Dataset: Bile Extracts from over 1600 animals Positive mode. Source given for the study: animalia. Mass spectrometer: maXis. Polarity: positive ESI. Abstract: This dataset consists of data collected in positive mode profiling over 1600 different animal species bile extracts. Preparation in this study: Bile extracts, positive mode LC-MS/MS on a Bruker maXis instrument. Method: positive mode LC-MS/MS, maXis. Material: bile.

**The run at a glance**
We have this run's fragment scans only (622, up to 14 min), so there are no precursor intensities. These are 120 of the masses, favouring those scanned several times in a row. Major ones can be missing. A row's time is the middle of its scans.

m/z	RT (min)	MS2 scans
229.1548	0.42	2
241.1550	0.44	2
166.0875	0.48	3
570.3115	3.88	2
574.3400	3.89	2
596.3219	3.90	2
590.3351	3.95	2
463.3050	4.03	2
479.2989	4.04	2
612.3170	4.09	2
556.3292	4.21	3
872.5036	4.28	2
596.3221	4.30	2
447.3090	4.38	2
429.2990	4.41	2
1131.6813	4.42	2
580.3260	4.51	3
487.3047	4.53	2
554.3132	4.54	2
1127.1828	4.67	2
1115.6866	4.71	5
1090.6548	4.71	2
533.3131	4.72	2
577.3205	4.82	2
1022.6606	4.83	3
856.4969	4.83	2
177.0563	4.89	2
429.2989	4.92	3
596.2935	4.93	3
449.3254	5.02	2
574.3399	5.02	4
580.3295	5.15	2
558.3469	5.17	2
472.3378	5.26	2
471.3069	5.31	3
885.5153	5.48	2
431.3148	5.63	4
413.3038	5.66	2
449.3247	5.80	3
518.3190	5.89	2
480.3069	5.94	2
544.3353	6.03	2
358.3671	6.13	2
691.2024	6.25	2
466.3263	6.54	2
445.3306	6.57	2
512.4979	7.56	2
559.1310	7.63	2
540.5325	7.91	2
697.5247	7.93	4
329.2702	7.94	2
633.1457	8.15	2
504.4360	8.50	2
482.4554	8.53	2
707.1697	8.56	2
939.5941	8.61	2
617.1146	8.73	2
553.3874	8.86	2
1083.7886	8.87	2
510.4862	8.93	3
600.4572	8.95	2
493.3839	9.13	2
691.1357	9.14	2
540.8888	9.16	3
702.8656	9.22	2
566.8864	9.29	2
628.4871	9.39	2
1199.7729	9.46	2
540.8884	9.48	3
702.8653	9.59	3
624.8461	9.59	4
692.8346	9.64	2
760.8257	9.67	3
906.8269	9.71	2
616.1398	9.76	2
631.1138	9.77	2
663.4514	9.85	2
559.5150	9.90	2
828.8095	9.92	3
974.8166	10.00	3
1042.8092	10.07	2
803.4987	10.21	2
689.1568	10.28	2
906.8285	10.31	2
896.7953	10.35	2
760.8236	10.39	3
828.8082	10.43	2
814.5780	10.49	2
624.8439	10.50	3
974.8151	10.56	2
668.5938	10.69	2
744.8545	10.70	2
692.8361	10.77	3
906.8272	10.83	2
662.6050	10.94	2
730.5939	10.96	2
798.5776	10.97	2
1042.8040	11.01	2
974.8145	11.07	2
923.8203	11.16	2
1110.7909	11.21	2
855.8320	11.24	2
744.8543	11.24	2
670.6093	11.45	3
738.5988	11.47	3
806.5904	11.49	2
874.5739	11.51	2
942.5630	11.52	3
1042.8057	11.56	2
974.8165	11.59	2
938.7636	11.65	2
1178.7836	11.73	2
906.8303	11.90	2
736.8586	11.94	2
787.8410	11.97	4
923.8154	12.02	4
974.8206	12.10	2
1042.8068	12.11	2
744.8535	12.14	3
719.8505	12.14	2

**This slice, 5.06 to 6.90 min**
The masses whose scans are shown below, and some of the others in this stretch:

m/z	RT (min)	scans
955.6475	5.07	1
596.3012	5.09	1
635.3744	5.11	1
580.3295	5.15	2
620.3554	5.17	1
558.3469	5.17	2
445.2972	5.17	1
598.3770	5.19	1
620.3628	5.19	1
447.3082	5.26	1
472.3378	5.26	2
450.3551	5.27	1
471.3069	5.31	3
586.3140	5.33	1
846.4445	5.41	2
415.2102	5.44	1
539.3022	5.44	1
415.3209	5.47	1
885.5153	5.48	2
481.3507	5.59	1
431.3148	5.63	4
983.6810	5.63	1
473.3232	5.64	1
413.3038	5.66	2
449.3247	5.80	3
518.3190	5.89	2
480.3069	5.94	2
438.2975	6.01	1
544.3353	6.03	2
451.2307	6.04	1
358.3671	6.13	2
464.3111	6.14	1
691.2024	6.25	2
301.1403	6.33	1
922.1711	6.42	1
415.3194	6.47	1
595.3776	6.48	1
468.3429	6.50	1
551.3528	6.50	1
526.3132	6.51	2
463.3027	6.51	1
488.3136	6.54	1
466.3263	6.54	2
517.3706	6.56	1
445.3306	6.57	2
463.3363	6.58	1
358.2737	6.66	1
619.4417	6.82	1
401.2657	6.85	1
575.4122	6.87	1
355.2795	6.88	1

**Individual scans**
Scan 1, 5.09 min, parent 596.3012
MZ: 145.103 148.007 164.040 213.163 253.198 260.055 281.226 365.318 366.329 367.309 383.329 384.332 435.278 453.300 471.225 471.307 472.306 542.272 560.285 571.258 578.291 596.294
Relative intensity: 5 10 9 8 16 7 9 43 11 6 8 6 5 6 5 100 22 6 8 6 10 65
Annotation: Ion C29H51KNO7S+, likely [M+K]+ of C29H51NO7S; structure open. This ion alone may not settle the call.
Fragment ions:
- 145.103 C8H17S+
- 148.007 C4H6NO3S+
- 213.163 C16H21+
- 253.198 C16H29S+
- 383.329 C27H43O+
- 384.332 C23H46NOS+
- 435.278 C22H43O6S+ loss of C7H8KNO
- 542.272 C29H45KNO4S+ loss of 3 H2O
- 578.291 C29H49KNO6S+ loss of H2O
- 596.294 C29H51KNO7S+ precursor

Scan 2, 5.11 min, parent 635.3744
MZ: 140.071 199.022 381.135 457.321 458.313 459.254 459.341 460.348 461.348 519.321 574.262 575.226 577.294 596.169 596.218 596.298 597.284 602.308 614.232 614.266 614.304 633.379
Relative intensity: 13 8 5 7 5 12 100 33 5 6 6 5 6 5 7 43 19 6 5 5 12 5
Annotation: Best ion formula, uncertain: C35H55O10+. A better scan would help confirm this. Some main peaks are unassigned, so the spectrum may be mixed.

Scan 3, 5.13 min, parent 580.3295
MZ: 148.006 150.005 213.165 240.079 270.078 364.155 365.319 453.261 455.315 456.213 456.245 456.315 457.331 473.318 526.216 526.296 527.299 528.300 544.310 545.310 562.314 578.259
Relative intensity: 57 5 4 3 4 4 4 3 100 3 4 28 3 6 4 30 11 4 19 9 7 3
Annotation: Elutes with scan 1, and the two masses fit one molecule, C29H51NO7S, as [M+K]+ there and [M+Na]+ here. That would make the ion C29H51NNaO7S+.
Fragment ions:
- 148.006 C4H6NO3S+
- 562.314 C29H49NNaO6S+ loss of H2O
Structure candidates for C29H51NO7S [M+Na]+, most likely first:
- CC(CCCC(C)C1CCC2C3C(O)CC4CC(O)CCC4(C)C3CC(O)C12C)C(=O)NCCS(=O)(=O)O: 0.06
- CC(CCCC(C)C1C(O)CC2C3C(O)CC4CC(O)CCC4(C)C3CCC21C)C(=O)NCCS(=O)(=O)O (in silico): 0.04
- CC(CCC(O)C(C)C1CCC2C3CCC4CC(O)CCC4(C)C3CC(O)C12C)C(=O)NCCS(=O)(=O)O (in silico): 0.03
- something else: 0.87

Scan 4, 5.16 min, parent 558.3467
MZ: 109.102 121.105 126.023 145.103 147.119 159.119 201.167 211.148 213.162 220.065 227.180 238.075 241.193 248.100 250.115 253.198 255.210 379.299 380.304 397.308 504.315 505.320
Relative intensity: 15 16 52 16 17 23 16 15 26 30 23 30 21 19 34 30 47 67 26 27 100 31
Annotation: Elutes with scan 1, and together they fit one molecule, C29H51NO7S, as [M+K]+ there and [M+H]+ here. The ion is then C29H52NO7S+.
Fragment ions:
- 109.102 C8H13+
- 126.023 C2H8NO3S+
- 145.103 C11H13+
- 147.119 C8H19S+
- 159.119 C9H19S+
- 201.167 C12H25S+
- 211.148 C16H19+
- 213.162 C16H21+
- 220.065 C8H14NO4S+
- 238.075 C8H16NO5S+
- 241.193 C18H25+
- 253.198 C16H29S+
- 255.210 C19H27+
- 397.308 C27H41O2+
- 504.315 C29H46NO4S+ loss of 3 H2O
Structure candidates for C29H51NO7S [M+H]+, most likely first:
- CC(CCC(O)C(C)C1CCC2C3CCC4CC(O)CCC4(C)C3CC(O)C12C)C(=O)NCCS(=O)(=O)O (in silico): 0.06
- CC(CCC(O)C(C)C1CCC2C3C(O)CC4CC(O)CCC4(C)C3CCC12C)C(=O)NCCS(=O)(=O)O (in silico): 0.04
- CC(CCCC(C)C1CCC2C3C(O)CC4CC(O)CCC4(C)C3CC(O)C12C)C(=O)NCCS(=O)(=O)O: 0.03
- something else: 0.87

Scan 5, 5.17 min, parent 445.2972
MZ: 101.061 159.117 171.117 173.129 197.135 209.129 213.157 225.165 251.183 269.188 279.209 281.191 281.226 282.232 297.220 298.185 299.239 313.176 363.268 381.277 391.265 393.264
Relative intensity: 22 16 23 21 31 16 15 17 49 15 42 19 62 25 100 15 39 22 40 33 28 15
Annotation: Best ion formula, uncertain: C27H41O5+. A better scan would help confirm this.
Fragment ions:
- 101.061 C5H9O2+
- 159.117 C12H15+
- 171.117 C13H15+
- 225.165 C17H21+
- 251.183 C12H27O5+ loss of C15H14
- 269.188 C19H25O+ loss of C8H16O4
- 279.209 C21H27+ loss of C6H14O5
- 281.191 C20H25O+ loss of C7H16O4
- 281.226 C21H29+ loss of C6H12O5
- 297.220 C21H29O+ loss of C6H12O4
- 299.239 C21H31O+ loss of C6H10O4
- 363.268 C26H35O+
- 381.277 C26H37O2+ loss of CH2O2 + H2O
- 391.265 C27H35O2+ loss of 3 H2O
- 393.264 C23H37O5+ loss of C4H4

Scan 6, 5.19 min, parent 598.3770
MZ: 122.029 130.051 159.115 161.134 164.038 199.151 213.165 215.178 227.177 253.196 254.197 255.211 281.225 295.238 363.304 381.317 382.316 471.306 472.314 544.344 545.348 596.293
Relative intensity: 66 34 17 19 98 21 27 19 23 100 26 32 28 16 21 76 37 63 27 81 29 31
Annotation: Precursor loses 3 H2O to 544.344. No confident formula. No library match.

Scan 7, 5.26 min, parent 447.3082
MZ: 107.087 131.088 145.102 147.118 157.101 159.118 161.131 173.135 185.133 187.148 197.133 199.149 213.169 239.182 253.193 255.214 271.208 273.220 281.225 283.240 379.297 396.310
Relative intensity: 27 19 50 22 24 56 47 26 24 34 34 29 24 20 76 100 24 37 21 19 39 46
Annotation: Best ion formula, uncertain: C27H43O5+.

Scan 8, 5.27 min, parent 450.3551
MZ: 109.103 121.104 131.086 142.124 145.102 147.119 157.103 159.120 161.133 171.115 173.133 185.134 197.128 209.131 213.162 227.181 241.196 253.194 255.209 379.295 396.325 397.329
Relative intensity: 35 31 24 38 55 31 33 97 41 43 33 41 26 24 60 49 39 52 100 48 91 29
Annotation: Ion formula C27H48NO4+; adduct and structure open. Some main peaks are unassigned, so the spectrum may be mixed.

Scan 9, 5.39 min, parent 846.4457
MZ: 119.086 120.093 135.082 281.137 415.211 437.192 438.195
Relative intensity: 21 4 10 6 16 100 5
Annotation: Best ion formula, uncertain: C48H64NO12+. This ion alone may not settle the call.
Fragment ions:
- 119.086 C9H11+
- 135.082 C9H11O+
- 281.137 C15H21O5+
- 415.211 C24H31O6+

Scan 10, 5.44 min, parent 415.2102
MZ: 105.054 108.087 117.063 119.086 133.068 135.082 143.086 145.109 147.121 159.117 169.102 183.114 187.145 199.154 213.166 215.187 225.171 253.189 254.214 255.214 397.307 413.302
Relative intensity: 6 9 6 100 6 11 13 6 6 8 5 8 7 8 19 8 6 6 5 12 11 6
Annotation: Best ion formula, uncertain: C24H31O6+.
Fragment ions:
- 105.054 C4H9O3+
- 119.086 C9H11+
- 135.082 C9H11O+
- 143.086 C11H11+
- 159.117 C12H15+
- 169.102 C13H13+

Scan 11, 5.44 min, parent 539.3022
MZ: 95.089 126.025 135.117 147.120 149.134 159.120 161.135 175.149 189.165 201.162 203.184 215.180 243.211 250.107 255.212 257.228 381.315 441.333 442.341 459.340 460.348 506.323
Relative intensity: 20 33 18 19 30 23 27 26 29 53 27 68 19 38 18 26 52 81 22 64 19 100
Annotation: Best ion formula, uncertain: C27H48NaO7S+. A better scan would help confirm this.
Fragment ions:
- 135.117 C10H15+
- 147.120 C8H19S+
- 149.134 C11H17+
- 159.120 C9H19S+
- 161.135 C9H21S+
- 175.149 C13H19+
- 189.165 C14H21+
- 203.184 C12H27S+
- 215.180 C16H23+
- 243.211 C18H27+
- 441.333 C27H46NaO3+ loss of H2O4S
- 459.340 C27H48NaO4+ loss of SO3

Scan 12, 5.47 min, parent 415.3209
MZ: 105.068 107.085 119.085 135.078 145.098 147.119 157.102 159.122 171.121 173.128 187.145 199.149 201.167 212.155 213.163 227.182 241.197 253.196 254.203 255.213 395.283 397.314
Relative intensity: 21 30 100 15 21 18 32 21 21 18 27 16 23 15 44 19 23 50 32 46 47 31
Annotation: Ion formula C27H43O3+; adduct and structure open.

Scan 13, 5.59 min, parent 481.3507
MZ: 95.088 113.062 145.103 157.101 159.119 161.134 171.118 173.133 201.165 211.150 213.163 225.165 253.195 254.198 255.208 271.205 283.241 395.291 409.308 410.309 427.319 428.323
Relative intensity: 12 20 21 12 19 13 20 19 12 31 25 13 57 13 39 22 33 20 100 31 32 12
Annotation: Best ion formula, uncertain: C28H49O6+. This ion alone may not settle the call.
Fragment ions:
- 157.101 C12H13+
- 171.118 C13H15+
- 173.133 C13H17+
- 201.165 C15H21+
- 213.163 C16H21+
- 225.165 C17H21+
- 253.195 C19H25+
- 395.291 C27H39O2+
- 409.308 C28H41O2+
- 427.319 C28H43O3+ loss of 3 H2O

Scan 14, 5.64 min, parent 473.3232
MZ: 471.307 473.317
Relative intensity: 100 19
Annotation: Best ion formula, uncertain: C27H46NaO5+. A better scan would help confirm this.

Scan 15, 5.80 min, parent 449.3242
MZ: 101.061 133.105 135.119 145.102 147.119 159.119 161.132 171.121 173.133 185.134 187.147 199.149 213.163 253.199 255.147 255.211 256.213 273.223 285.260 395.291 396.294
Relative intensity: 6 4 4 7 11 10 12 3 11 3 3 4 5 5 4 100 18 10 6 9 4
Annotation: Ion formula C27H45O5+; adduct and structure open. A better scan would help confirm this.
Fragment ions:
- 101.061 C5H9O2+
- 145.102 C11H13+
- 161.132 C12H17+
- 173.133 C13H17+
- 199.149 C15H19+
- 213.163 C16H21+
- 255.211 C19H27+ loss of C8H18O5
- 273.223 C19H29O+ loss of C8H16O4
- 395.291 C27H39O2+ loss of 3 H2O
Structure candidates, most likely first:
- CC(CCCC(C)C1C(O)CC2C3C(O)CC4CC(O)CCC4(C)C3CC(O)C21C)C(=O)O as [M+H-H2O]+: 0.13
- 7beta,12alpha-Dihydroxy-3-oxo-5beta-cholestan-26-oic acid, CC(CCCC(C)C1CCC2C3C(O)CC4CC(=O)CCC4(C)C3CC(O)C12C)C(=O)O as [M+H]+: 0.06
- something else: 0.81

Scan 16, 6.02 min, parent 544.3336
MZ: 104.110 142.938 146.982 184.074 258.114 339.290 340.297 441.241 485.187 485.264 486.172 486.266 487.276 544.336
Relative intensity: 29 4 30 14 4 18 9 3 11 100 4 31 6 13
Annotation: Ion C26H52NNaO7P+, likely [M+Na]+ of C26H52NO7P; structure open. Class: Glycerophospholipids.
Fragment ions:
- 146.982 C2H5NaO4P+
- 485.264 C23H43NaO7P+ loss of C3H9N
- 487.276 C23H45NaO7P+ loss of C3H7N
- 544.336 C26H52NNaO7P+ precursor

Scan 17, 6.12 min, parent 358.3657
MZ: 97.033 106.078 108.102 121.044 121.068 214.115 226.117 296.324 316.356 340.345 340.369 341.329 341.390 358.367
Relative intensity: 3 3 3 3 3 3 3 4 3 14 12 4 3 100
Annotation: Best ion formula, uncertain: C22H48NO2+. A better scan would help confirm this.

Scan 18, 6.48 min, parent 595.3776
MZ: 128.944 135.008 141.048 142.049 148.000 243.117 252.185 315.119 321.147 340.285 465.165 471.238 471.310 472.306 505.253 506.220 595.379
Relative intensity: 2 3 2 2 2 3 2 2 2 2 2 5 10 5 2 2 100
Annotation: Ion C31H56NaO9+, likely [M+Na]+ of C31H56O9; structure open. This ion alone may not settle the call.
Fragment ions:
- 243.117 C19H15+
- 471.310 C29H43O5+
- 595.379 C31H56NaO9+ precursor

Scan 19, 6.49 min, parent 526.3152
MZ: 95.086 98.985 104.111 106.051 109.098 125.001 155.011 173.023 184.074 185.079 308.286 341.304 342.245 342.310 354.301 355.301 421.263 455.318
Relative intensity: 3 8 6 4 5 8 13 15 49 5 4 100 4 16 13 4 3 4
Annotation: Tentatively the lipid LPS 18:0 (C24H48NO9P, [M+H]+).
Fragment ions:
- 98.985 H4O4P+
- 125.001 C2H6O4P+
- 341.304 C21H41O3+ loss of C3H8NO6P
- 342.245 C22H32NO2+
- 354.301 C21H40NO3+ loss of C3H9O6P

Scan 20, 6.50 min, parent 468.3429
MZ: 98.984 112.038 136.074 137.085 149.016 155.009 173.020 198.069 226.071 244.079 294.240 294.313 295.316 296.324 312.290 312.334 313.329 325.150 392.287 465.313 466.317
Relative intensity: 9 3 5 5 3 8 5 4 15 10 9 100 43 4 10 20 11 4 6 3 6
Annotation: Best ion formula, uncertain: C23H51NO6P+.
Fragment ions:
- 98.984 H4O4P+
- 136.074 C8H10NO+
- 155.009 C3H8O5P+
- 173.020 C3H10O6P+
- 294.313 C20H40N+
- 312.290 C19H38NO2+

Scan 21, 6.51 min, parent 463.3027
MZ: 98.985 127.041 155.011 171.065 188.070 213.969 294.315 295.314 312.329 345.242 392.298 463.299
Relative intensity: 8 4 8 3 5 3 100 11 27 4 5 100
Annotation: Ion formula C25H44NaO6+; adduct and structure open. This ion alone may not settle the call.

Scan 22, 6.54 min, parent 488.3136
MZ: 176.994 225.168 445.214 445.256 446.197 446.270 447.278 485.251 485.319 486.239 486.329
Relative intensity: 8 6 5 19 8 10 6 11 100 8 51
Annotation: Ion formula C23H48NNaO6P+; adduct and structure open. A better scan would help confirm this. Some main peaks are unassigned, so the spectrum may be mixed.

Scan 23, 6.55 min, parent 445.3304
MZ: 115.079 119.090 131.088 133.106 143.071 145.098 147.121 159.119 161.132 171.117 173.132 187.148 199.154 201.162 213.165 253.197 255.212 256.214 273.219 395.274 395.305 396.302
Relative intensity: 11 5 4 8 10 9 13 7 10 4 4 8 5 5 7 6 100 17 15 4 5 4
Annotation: Ion C28H45O4+, likely [M+H]+ of C28H44O4; structure open.
Fragment ions:
- 143.071 C7H11O3+
- 161.132 C12H17+
- 173.132 C13H17+
- 187.148 C14H19+
- 201.162 C15H21+
- 213.165 C16H21+
- 253.197 C19H25+ loss of C9H20O4
- 255.212 C19H27+ loss of C9H18O4
- 273.219 C19H29O+ loss of C9H16O3

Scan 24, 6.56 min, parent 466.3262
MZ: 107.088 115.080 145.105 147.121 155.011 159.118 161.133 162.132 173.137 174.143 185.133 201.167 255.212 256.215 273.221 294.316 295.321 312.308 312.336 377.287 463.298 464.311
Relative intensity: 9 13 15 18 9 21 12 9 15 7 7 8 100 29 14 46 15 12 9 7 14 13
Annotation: Best ion formula, uncertain: C23H49NO6P+. A better scan would help confirm this.
Fragment ions:
- 155.011 C3H8O5P+
- 159.118 C12H15+
- 161.133 C12H17+
- 185.133 C14H17+
- 255.212 C19H27+
- 294.316 C20H40N+ loss of C3H9O6P

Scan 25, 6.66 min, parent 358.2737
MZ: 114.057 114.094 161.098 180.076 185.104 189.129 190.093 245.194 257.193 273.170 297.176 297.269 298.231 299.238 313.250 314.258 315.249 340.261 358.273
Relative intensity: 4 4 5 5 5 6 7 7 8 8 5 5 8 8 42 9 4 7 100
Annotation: Precursor loses H2O to 340.261, CH3NO to 313.250. Formula candidates: C23H36NO2+, score 0.88. If right, neutral C23H35NO2, [M+H]+. Assuming C23H36NO2+: fragments: 340.261 C23H34NO+, 313.250 C22H33O+, 299.238 C21H31O+. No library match.

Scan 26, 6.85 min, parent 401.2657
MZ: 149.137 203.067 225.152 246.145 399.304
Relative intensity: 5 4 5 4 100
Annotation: Best ion formula, uncertain: C25H37O4+. A better scan would help confirm this. Some main peaks are unassigned, so the spectrum may be mixed.

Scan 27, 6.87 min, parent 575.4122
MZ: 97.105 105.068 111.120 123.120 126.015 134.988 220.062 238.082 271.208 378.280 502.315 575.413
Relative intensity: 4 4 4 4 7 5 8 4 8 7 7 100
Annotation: Best ion formula, uncertain: C30H60N2O6P+. A better scan would help confirm this.

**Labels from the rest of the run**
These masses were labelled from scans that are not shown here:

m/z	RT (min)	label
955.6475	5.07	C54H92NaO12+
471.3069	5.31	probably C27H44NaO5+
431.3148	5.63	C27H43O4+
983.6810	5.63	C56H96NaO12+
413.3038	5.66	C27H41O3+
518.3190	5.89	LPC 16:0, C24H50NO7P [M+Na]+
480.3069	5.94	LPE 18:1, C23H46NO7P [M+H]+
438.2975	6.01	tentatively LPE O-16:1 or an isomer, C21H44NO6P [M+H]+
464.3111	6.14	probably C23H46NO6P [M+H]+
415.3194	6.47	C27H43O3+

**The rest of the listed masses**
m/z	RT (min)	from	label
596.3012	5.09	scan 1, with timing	probably [M+K]+ of the molecule that gives 558.3469 (C29H51NO7S)
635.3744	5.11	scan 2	tentatively C35H55O10+ (the spectrum may be mixed)
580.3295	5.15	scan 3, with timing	probably [M+Na]+ of the molecule that gives 558.3469 (C29H51NO7S)
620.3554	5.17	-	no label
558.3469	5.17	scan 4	probably C29H51NO7S [M+H]+
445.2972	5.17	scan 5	tentatively C27H41O5+
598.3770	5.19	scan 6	no label
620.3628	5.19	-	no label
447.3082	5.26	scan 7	tentatively C27H43O5+
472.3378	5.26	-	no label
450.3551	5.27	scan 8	probably C27H48NO4+ (the spectrum may be mixed)
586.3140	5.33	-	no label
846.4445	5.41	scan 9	tentatively C48H64NO12+
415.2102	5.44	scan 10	tentatively C24H31O6+
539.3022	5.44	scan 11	tentatively C27H48NaO7S+
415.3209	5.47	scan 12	probably C27H43O3+
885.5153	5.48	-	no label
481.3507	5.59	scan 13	tentatively C28H49O6+
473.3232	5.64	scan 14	tentatively C27H46NaO5+
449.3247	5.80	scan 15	probably C27H45O5+
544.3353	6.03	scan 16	probably C26H52NO7P [M+Na]+
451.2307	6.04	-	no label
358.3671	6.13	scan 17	tentatively C22H48NO2+
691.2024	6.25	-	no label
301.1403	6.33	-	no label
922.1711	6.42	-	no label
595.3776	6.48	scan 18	probably C31H56O9 [M+Na]+
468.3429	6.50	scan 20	tentatively C23H51NO6P+
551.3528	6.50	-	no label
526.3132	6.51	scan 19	tentatively LPS 18:0, C24H48NO9P [M+H]+
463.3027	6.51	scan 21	probably C25H44NaO6+
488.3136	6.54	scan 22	probably C23H48NNaO6P+ (the spectrum may be mixed)
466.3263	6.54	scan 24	tentatively C23H49NO6P+
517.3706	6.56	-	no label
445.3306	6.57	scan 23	probably C28H44O4 [M+H]+
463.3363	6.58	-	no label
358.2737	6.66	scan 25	no label
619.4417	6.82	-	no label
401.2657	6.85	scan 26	tentatively C25H37O4+ (the spectrum may be mixed)
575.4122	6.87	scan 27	tentatively C30H60N2O6P+
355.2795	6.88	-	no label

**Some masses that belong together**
- At 5.17 min, 3 masses probably come from one molecule, C29H51NO7S: 558.3469 [M+H]+, 580.3295 [M+Na]+ and 596.3012 [M+K]+.